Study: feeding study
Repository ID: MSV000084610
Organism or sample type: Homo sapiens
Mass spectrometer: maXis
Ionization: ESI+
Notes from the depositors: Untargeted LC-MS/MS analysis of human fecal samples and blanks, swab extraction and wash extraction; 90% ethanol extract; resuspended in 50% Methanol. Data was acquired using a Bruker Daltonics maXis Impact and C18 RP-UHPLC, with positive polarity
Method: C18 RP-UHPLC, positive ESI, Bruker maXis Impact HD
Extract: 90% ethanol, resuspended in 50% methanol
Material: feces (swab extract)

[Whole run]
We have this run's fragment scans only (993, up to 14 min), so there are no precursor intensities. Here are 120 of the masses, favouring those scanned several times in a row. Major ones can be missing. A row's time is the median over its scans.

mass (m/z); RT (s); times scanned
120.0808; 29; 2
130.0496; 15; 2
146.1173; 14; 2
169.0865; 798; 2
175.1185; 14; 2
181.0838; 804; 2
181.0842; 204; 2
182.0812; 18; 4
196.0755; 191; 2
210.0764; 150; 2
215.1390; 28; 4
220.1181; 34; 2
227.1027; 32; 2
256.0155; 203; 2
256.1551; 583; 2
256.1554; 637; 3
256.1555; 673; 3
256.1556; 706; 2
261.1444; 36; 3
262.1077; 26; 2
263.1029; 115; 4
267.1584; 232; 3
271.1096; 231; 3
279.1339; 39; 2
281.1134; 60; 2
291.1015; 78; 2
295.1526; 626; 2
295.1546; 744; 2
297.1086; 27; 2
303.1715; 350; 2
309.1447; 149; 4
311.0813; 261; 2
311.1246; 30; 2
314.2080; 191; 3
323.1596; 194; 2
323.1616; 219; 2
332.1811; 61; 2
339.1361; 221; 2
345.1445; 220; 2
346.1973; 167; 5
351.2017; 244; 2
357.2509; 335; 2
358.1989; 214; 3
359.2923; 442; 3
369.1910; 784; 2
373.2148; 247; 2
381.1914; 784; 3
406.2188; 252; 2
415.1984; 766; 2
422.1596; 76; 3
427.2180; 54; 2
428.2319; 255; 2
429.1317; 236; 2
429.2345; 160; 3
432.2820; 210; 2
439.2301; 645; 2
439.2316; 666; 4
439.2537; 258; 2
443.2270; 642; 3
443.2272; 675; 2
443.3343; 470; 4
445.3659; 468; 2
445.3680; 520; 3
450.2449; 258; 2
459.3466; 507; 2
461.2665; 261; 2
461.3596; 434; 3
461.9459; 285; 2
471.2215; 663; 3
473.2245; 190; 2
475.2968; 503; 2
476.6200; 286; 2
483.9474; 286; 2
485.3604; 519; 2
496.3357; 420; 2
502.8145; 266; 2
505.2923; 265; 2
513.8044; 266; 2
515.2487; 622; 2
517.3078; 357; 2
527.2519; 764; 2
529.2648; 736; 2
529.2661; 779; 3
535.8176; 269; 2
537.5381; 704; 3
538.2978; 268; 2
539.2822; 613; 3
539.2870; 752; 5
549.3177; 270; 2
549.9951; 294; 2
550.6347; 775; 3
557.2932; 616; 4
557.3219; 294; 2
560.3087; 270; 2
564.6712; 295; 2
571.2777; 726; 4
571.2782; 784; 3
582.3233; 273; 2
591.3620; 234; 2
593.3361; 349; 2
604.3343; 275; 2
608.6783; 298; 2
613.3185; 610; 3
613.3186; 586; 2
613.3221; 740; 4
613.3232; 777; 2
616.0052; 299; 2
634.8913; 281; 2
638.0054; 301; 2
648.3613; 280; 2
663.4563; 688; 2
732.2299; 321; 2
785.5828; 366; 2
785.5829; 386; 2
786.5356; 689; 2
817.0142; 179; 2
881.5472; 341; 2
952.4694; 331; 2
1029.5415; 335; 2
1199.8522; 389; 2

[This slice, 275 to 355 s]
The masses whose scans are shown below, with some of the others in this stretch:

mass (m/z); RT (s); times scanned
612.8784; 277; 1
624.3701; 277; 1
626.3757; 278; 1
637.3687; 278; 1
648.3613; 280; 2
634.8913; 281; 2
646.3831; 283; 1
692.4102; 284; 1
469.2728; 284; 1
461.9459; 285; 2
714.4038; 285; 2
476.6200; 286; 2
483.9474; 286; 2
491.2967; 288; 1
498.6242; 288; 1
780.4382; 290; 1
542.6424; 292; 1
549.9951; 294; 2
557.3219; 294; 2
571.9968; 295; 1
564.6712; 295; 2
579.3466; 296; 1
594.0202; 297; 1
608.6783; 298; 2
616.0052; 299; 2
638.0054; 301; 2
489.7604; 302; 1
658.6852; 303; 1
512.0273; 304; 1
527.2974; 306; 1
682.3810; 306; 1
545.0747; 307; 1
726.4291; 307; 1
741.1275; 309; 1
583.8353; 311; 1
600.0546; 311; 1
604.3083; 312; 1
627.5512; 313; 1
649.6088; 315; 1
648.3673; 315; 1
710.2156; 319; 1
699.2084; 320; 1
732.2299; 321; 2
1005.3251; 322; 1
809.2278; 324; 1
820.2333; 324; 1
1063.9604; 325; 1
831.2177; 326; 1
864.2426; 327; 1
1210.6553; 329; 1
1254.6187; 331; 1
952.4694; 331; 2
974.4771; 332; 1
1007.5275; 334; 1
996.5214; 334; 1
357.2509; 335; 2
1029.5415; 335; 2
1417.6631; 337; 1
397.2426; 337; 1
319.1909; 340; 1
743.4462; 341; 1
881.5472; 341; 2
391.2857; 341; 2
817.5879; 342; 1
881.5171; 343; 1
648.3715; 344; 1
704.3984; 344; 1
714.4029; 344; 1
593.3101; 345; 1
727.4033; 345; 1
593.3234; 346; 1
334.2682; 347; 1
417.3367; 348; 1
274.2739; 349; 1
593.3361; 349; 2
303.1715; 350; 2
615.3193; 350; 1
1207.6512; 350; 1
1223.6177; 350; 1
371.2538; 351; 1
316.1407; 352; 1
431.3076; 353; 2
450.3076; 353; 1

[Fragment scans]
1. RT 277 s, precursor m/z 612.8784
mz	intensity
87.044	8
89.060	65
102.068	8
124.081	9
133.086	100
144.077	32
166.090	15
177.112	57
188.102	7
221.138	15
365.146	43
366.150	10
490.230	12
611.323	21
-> Low-mass fragments fit 89.060 C4H9O2+, 87.044 C4H7O2+.

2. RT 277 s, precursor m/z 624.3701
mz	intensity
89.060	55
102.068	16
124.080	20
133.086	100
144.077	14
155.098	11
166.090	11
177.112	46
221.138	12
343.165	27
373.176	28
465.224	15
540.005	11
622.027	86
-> Low-mass fragments fit 89.060 C4H9O2+.

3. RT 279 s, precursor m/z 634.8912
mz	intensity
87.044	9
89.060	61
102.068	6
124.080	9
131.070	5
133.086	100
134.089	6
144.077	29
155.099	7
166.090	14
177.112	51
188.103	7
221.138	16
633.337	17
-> Low-mass fragments fit 89.060 C4H9O2+, 87.044 C4H7O2+.

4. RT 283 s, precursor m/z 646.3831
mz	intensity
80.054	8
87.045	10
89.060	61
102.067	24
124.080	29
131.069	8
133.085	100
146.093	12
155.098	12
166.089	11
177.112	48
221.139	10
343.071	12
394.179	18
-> Tentative composition C32H56NO12+. This spectrum alone may not be enough to confirm it. (p = 0.72).
Peaks:
87.045: C4H7O2+
89.060: C4H9O2+
131.069: C6H11O3+
133.085: C6H13O3+
177.112: C8H17O4+
221.139: C10H21O5+

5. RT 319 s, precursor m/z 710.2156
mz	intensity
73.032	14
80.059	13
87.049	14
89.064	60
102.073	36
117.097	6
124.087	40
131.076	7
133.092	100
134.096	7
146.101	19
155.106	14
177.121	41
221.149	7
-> Unknown.

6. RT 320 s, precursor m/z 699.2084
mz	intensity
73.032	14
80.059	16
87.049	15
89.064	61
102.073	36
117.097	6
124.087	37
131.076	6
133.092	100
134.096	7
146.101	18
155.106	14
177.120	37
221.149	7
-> No annotation.

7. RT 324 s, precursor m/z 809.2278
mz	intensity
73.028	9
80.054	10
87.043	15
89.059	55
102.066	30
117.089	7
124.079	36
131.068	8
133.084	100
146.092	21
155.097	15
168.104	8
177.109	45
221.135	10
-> Low-mass fragments fit 146.092 C5H12N3O2+, 89.059 C4H9O2+, 87.043 C4H7O2+, 73.028 C3H5O2+.

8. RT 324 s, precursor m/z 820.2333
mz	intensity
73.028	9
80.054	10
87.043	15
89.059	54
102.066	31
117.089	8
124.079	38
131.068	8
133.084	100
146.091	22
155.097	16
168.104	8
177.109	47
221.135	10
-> Low-mass fragments fit 146.091 C5H12N3O2+, 89.059 C4H9O2+, 87.043 C4H7O2+, 73.028 C3H5O2+.

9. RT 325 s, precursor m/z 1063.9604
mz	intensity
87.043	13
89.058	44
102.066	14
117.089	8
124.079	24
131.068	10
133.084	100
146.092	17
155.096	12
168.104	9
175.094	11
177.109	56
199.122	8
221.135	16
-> Low-mass fragments fit 146.092 C5H12N3O2+, 89.058 C4H9O2+, 87.043 C4H7O2+.

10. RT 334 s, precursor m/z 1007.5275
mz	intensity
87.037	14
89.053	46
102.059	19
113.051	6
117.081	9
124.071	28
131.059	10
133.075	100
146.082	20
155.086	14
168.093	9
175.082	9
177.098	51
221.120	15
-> Low-mass fragments fit 155.086 C12H11+, 146.082 C6H12NO3+.

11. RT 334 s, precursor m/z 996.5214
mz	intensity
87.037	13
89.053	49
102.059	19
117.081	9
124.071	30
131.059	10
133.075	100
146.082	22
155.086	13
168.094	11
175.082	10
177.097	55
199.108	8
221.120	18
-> Low-mass fragments fit 155.086 C12H11+, 146.082 C6H12NO3+.

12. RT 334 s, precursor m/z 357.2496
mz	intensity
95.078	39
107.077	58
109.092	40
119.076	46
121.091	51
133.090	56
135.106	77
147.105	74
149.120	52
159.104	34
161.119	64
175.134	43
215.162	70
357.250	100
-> Ranked ion formulas (unconfirmed): C17H33N4O4+ 0.50.

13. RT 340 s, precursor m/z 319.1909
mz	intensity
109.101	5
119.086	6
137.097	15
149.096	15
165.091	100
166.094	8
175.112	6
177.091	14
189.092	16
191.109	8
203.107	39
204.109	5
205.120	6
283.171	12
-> Ion C19H27O4+, likely [M+H]+ of C19H26O4; structure open. (p = 0.82).
Peaks:
109.101: C8H13+
119.086: C9H11+
137.097: C9H13O+
149.096: C10H13O+
165.091: C10H13O2+
175.112: C12H15O+
177.091: C11H13O2+
189.092: C12H13O2+
203.107: C13H15O2+
283.171: C19H23O2+
Chance of each structure for C19H26O4 [M+H]+:
Cc1c(C)c2c(c(C)c1O)C=CC(C)(CCCC(C)C(=O)O)O2 (in silico), p=12%
not listed, p=88%

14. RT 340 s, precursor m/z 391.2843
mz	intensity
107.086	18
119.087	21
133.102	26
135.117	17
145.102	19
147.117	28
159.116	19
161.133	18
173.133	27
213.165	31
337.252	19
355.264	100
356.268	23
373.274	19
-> [M+H-H2O]+ of cholic acid (C24H40O5); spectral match. CC(CCC(=O)O)C1CCC2C3C(O)CC4CC(O)CCC4(C)C3CC(O)C12C Alternative with the same formula: Muricholic acid (CC(CCC(=O)O)C1CCC2C3C(O)C(O)C4CC(O)CCC4(C)C3CCC12C). Class: Lipids and lipid-like molecules / Steroids and steroid derivatives.
Peaks:
107.086: C8H11+
119.087: C9H11+
133.102: C10H13+
135.117: C10H15+
145.102: C11H13+
147.117: C11H15+
159.116: C12H15+
161.133: C12H17+
173.133: C13H17+
213.165: C16H21+
337.252: C24H33O+
355.264: C24H35O2+

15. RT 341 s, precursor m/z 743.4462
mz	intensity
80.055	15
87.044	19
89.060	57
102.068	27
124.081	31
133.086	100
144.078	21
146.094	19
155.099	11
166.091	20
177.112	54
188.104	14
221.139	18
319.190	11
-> Low-mass fragments fit 89.060 C4H9O2+, 87.044 C4H7O2+.

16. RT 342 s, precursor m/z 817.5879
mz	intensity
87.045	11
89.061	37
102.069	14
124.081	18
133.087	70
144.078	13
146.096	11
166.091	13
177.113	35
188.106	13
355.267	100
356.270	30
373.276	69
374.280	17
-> Elutes with scan 14, and the two masses fit one molecule, C24H40O5, as [M+H-H2O]+ there and [2M+H]+ here. The ion is then C48H81O10+.
Peaks:
87.045: C4H7O2+
355.267: C24H35O2+
373.276: C24H37O3+

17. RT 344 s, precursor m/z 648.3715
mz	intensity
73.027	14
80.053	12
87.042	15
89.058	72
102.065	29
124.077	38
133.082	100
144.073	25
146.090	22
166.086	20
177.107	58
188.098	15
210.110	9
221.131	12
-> Low-mass fragments fit 124.077 C7H10NO+, 102.065 C3H8N3O+.

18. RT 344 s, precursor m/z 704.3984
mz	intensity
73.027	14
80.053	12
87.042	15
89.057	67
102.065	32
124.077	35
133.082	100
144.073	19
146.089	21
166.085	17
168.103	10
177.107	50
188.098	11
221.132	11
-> Low-mass fragments fit 124.077 C7H10NO+, 102.065 C3H8N3O+.

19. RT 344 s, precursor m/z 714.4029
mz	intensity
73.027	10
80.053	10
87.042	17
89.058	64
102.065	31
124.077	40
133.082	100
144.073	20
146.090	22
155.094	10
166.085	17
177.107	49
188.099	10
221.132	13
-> Low-mass fragments fit 124.077 C7H10NO+, 102.065 C3H8N3O+.

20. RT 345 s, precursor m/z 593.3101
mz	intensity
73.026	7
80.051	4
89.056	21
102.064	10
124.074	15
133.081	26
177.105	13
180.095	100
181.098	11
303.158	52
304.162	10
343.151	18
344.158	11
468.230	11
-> Not annotated.

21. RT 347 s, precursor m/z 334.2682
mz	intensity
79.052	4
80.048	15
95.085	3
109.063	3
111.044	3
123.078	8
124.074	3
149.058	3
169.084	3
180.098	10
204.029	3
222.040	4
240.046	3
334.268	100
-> Unknown.

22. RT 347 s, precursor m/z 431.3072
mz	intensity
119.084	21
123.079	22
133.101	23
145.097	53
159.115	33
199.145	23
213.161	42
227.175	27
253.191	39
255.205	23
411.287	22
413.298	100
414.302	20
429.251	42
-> Losses from the precursor: H2O to 413.298. Low-mass fragments fit 133.101 C10H13+.

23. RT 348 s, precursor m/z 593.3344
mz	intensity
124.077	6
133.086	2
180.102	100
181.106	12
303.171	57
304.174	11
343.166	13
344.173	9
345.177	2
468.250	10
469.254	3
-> Tentatively Urobilinogen, CCC1=C(C)C(Cc2[nH]c(Cc3[nH]c(CC4NC(=O)C(C)=C4CC)c(C)c3CCC(=O)O)c(CCC(=O)O)c2C)NC1=O (C33H44N4O6, [M+H]+). (p = 0.65). Likely class: Tetrapyrroles and derivatives.
Peaks:
124.077: C7H10NO+
180.102: C10H14NO2+
303.171: C17H23N2O3+
343.166: C19H23N2O4+
Chance of each structure for C33H44N4O6 [M+H]+:
Urobilinogen, CCC1=C(C)C(Cc2[nH]c(Cc3[nH]c(CC4NC(=O)C(C)=C4CC)c(C)c3CCC(=O)O)c(CCC(=O)O)c2C)NC1=O, p=65%
CCC1=C(C)C(Cc2[nH]c(Cc3[nH]c(CC4NC(=O)C(CC)=C4C)c(C)c3CCC(=O)O)c(CCC(=O)O)c2C)NC1=O, p=6%
not listed, p=29%

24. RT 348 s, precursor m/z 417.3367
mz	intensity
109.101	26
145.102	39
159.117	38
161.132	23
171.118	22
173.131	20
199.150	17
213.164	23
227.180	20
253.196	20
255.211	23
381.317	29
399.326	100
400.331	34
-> Ion C27H45O3+, likely [M+H-2H2O]+ of C27H48O5; structure open. (p = 0.87). Likely class: Steroids and steroid derivatives.
Peaks:
109.101: C8H13+
145.102: C11H13+
159.117: C12H15+
161.132: C12H17+
171.118: C13H15+
173.131: C13H17+
199.150: C15H19+
213.164: C16H21+
227.180: C17H23+
255.211: C19H27+
381.317: C27H41O+
399.326: C27H43O2+
Chance of each structure for C27H48O5 [M+H-2H2O]+:
CC(CO)CC(O)CC(C)C1CCC2C3C(O)CC4CC(O)CCC4(C)C3CC(O)C12C, p=6%
Latimerol, CC(CCCC(CO)CO)C1CCC2C3C(O)CC4CC(O)CCC4(C)C3CC(O)C12C, p=5%
5beta-Bufol, CC(CCCC(C)(O)CO)C1CCC2C3C(O)CC4CC(O)CCC4(C)C3CC(O)C12C, p=4%
not listed, p=85%

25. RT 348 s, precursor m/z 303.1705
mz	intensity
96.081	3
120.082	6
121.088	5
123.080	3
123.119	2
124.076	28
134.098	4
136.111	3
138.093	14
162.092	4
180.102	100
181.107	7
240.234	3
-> Tentative composition C17H23N2O3+. (p = 0.53).
Peaks:
120.082: C8H10N+
124.076: C7H10NO+
138.093: C8H12NO+
180.102: C10H14NO2+

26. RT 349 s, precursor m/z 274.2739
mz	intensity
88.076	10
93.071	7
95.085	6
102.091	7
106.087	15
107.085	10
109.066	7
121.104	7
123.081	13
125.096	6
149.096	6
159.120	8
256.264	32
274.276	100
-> Ion formula C16H36NO2+; adduct and structure open. (p = 0.97). Likely class: Fatty Acyls.
Peaks:
93.071: C7H9+
95.085: C7H11+
107.085: C8H11+
125.096: C8H13O+
256.264: C16H34NO+
274.276: C16H36NO2+ (precursor)

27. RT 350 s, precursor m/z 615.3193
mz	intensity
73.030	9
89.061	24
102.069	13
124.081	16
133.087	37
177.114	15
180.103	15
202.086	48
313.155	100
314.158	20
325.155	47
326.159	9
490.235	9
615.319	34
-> Elutes with scan 23, and together they fit one molecule, C33H44N4O6, as [M+H]+ there and [M+Na]+ here. Tentatively Urobilinogen, CCC1=C(C)C(Cc2[nH]c(Cc3[nH]c(CC4NC(=O)C(C)=C4CC)c(C)c3CCC(=O)O)c(CCC(=O)O)c2C)NC1=O (C33H44N4O6, [M+Na]+). (p = 0.54). Likely class: Tetrapyrroles and derivatives.
Peaks:
73.030: C3H5O2+
180.103: C10H14NO2+
615.319: C33H44N4NaO6+ (precursor)
Chance of each structure for C33H44N4O6 [M+Na]+:
Urobilinogen, CCC1=C(C)C(Cc2[nH]c(Cc3[nH]c(CC4NC(=O)C(C)=C4CC)c(C)c3CCC(=O)O)c(CCC(=O)O)c2C)NC1=O, p=54%
CCC1=C(C)C(Cc2[nH]c(Cc3[nH]c(CC4NC(=O)C(CC)=C4C)c(C)c3CCC(=O)O)c(CCC(=O)O)c2C)NC1=O, p=10%
not listed, p=36%

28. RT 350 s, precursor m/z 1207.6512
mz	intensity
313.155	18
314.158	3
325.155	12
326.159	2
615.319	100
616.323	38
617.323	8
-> Comes out with scan 23, and together they fit one molecule, C33H44N4O6, as [M+H]+ there and [2M+Na]+ here. The ion is then C66H88N8NaO12+.

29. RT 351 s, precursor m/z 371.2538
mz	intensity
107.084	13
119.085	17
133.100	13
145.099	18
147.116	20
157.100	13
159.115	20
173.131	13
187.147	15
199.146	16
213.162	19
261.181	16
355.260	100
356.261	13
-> Level 3: related to the [M+Na]+ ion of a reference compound, CC(CCC(=O)O)C1CCC2C3CC(=O)C4CC(O)CCC4(C)C3CCC12C, with -C2H2O (-42.0106 Da). So [M+Na]+ of C22H36O3. The link is tentative.

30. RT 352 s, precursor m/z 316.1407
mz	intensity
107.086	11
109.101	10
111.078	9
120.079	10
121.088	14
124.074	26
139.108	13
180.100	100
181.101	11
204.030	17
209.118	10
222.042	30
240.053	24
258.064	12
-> Low-mass fragments fit 107.086 C8H11+.

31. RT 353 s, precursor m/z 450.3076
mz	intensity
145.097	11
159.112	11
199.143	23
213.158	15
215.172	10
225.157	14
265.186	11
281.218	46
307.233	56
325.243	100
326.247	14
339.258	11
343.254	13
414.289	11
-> Losses from the precursor: 2 H2O to 414.289.

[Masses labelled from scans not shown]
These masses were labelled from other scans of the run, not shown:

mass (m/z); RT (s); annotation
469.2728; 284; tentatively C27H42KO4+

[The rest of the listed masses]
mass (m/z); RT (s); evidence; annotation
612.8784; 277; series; likely a PEG-type polymer or detergent, in a series with steps of C2H4O
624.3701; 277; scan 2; not assigned
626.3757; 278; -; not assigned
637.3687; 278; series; likely a PEG-type polymer or detergent, in a series with steps of C2H4O
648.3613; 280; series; likely a PEG-type polymer or detergent, in a series with steps of C2H4O
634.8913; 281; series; likely a PEG-type polymer or detergent, in a series with steps of C2H4O
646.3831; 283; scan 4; tentatively C32H56NO12+
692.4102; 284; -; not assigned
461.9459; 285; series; likely a PEG-type polymer or detergent, in a series with steps of C2H4O
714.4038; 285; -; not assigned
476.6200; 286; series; likely a PEG-type polymer or detergent, in a series with steps of C2H4O
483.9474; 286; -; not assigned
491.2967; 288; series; likely a PEG-type polymer or detergent, in a series with steps of C2H4O
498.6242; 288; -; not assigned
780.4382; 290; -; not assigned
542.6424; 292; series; likely a PEG-type polymer or detergent, in a series with steps of C2H4O
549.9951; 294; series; likely a PEG-type polymer or detergent, in a series with steps of C2H4O
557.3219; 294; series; likely a PEG-type polymer or detergent, in a series with steps of C2H4O
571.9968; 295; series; likely a PEG-type polymer or detergent, in a series with steps of C2H4O
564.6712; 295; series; likely a PEG-type polymer or detergent, in a series with steps of C2H4O
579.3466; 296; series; likely a PEG-type polymer or detergent, in a series with steps of C2H4O
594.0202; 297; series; likely a PEG-type polymer or detergent, in a series with steps of C2H4O
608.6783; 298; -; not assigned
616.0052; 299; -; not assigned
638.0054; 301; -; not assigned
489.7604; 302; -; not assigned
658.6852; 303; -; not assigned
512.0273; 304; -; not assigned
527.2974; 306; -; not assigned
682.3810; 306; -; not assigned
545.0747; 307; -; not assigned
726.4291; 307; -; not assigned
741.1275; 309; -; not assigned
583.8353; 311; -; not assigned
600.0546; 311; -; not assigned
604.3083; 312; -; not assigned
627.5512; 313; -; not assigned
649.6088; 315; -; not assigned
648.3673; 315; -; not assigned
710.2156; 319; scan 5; not assigned
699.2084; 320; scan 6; not assigned
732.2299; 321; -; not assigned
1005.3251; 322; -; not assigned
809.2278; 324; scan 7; not assigned
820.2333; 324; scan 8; not assigned
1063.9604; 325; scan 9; not assigned
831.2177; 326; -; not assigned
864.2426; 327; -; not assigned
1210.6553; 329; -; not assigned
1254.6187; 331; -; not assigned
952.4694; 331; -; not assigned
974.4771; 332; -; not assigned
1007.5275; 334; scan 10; not assigned
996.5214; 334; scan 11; not assigned
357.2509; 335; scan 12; not assigned
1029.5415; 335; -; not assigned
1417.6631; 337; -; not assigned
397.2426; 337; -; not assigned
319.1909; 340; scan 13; probably C19H26O4 [M+H]+
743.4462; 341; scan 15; not assigned
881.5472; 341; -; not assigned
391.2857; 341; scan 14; putatively cholic acid or an isomer, C24H40O5 [M+H-H2O]+
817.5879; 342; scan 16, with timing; probably [2M+H]+ of the molecule that gives 391.2857 (putatively cholic acid or an isomer)
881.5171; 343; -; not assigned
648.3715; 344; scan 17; not assigned
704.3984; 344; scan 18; not assigned
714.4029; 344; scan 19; not assigned
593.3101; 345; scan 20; not assigned
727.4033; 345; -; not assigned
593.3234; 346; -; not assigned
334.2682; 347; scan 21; not assigned
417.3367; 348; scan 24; probably C27H48O5 [M+H-2H2O]+
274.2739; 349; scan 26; C16H36NO2+
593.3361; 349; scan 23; tentatively Urobilinogen, C33H44N4O6 [M+H]+
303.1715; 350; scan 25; tentatively C17H23N2O3+
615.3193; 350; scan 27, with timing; probably [M+Na]+ of the molecule that gives 593.3361 (tentatively Urobilinogen)
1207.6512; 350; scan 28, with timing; probably [2M+Na]+ of the molecule that gives 593.3361 (tentatively Urobilinogen)
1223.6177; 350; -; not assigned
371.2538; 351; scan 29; probably C22H36O3 [M+Na]+
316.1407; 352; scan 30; not assigned
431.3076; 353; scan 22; not assigned
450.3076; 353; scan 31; not assigned

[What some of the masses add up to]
- At 341 s, 2 masses probably come from one molecule, putatively cholic acid or an isomer (C24H40O5): 391.2857 [M+H-H2O]+ and 817.5879 [2M+H]+.
- At 349 s, 3 masses probably come from one molecule, tentatively Urobilinogen (C33H44N4O6): 593.3361 [M+H]+, 615.3193 [M+Na]+ and 1207.6512 [2M+Na]+.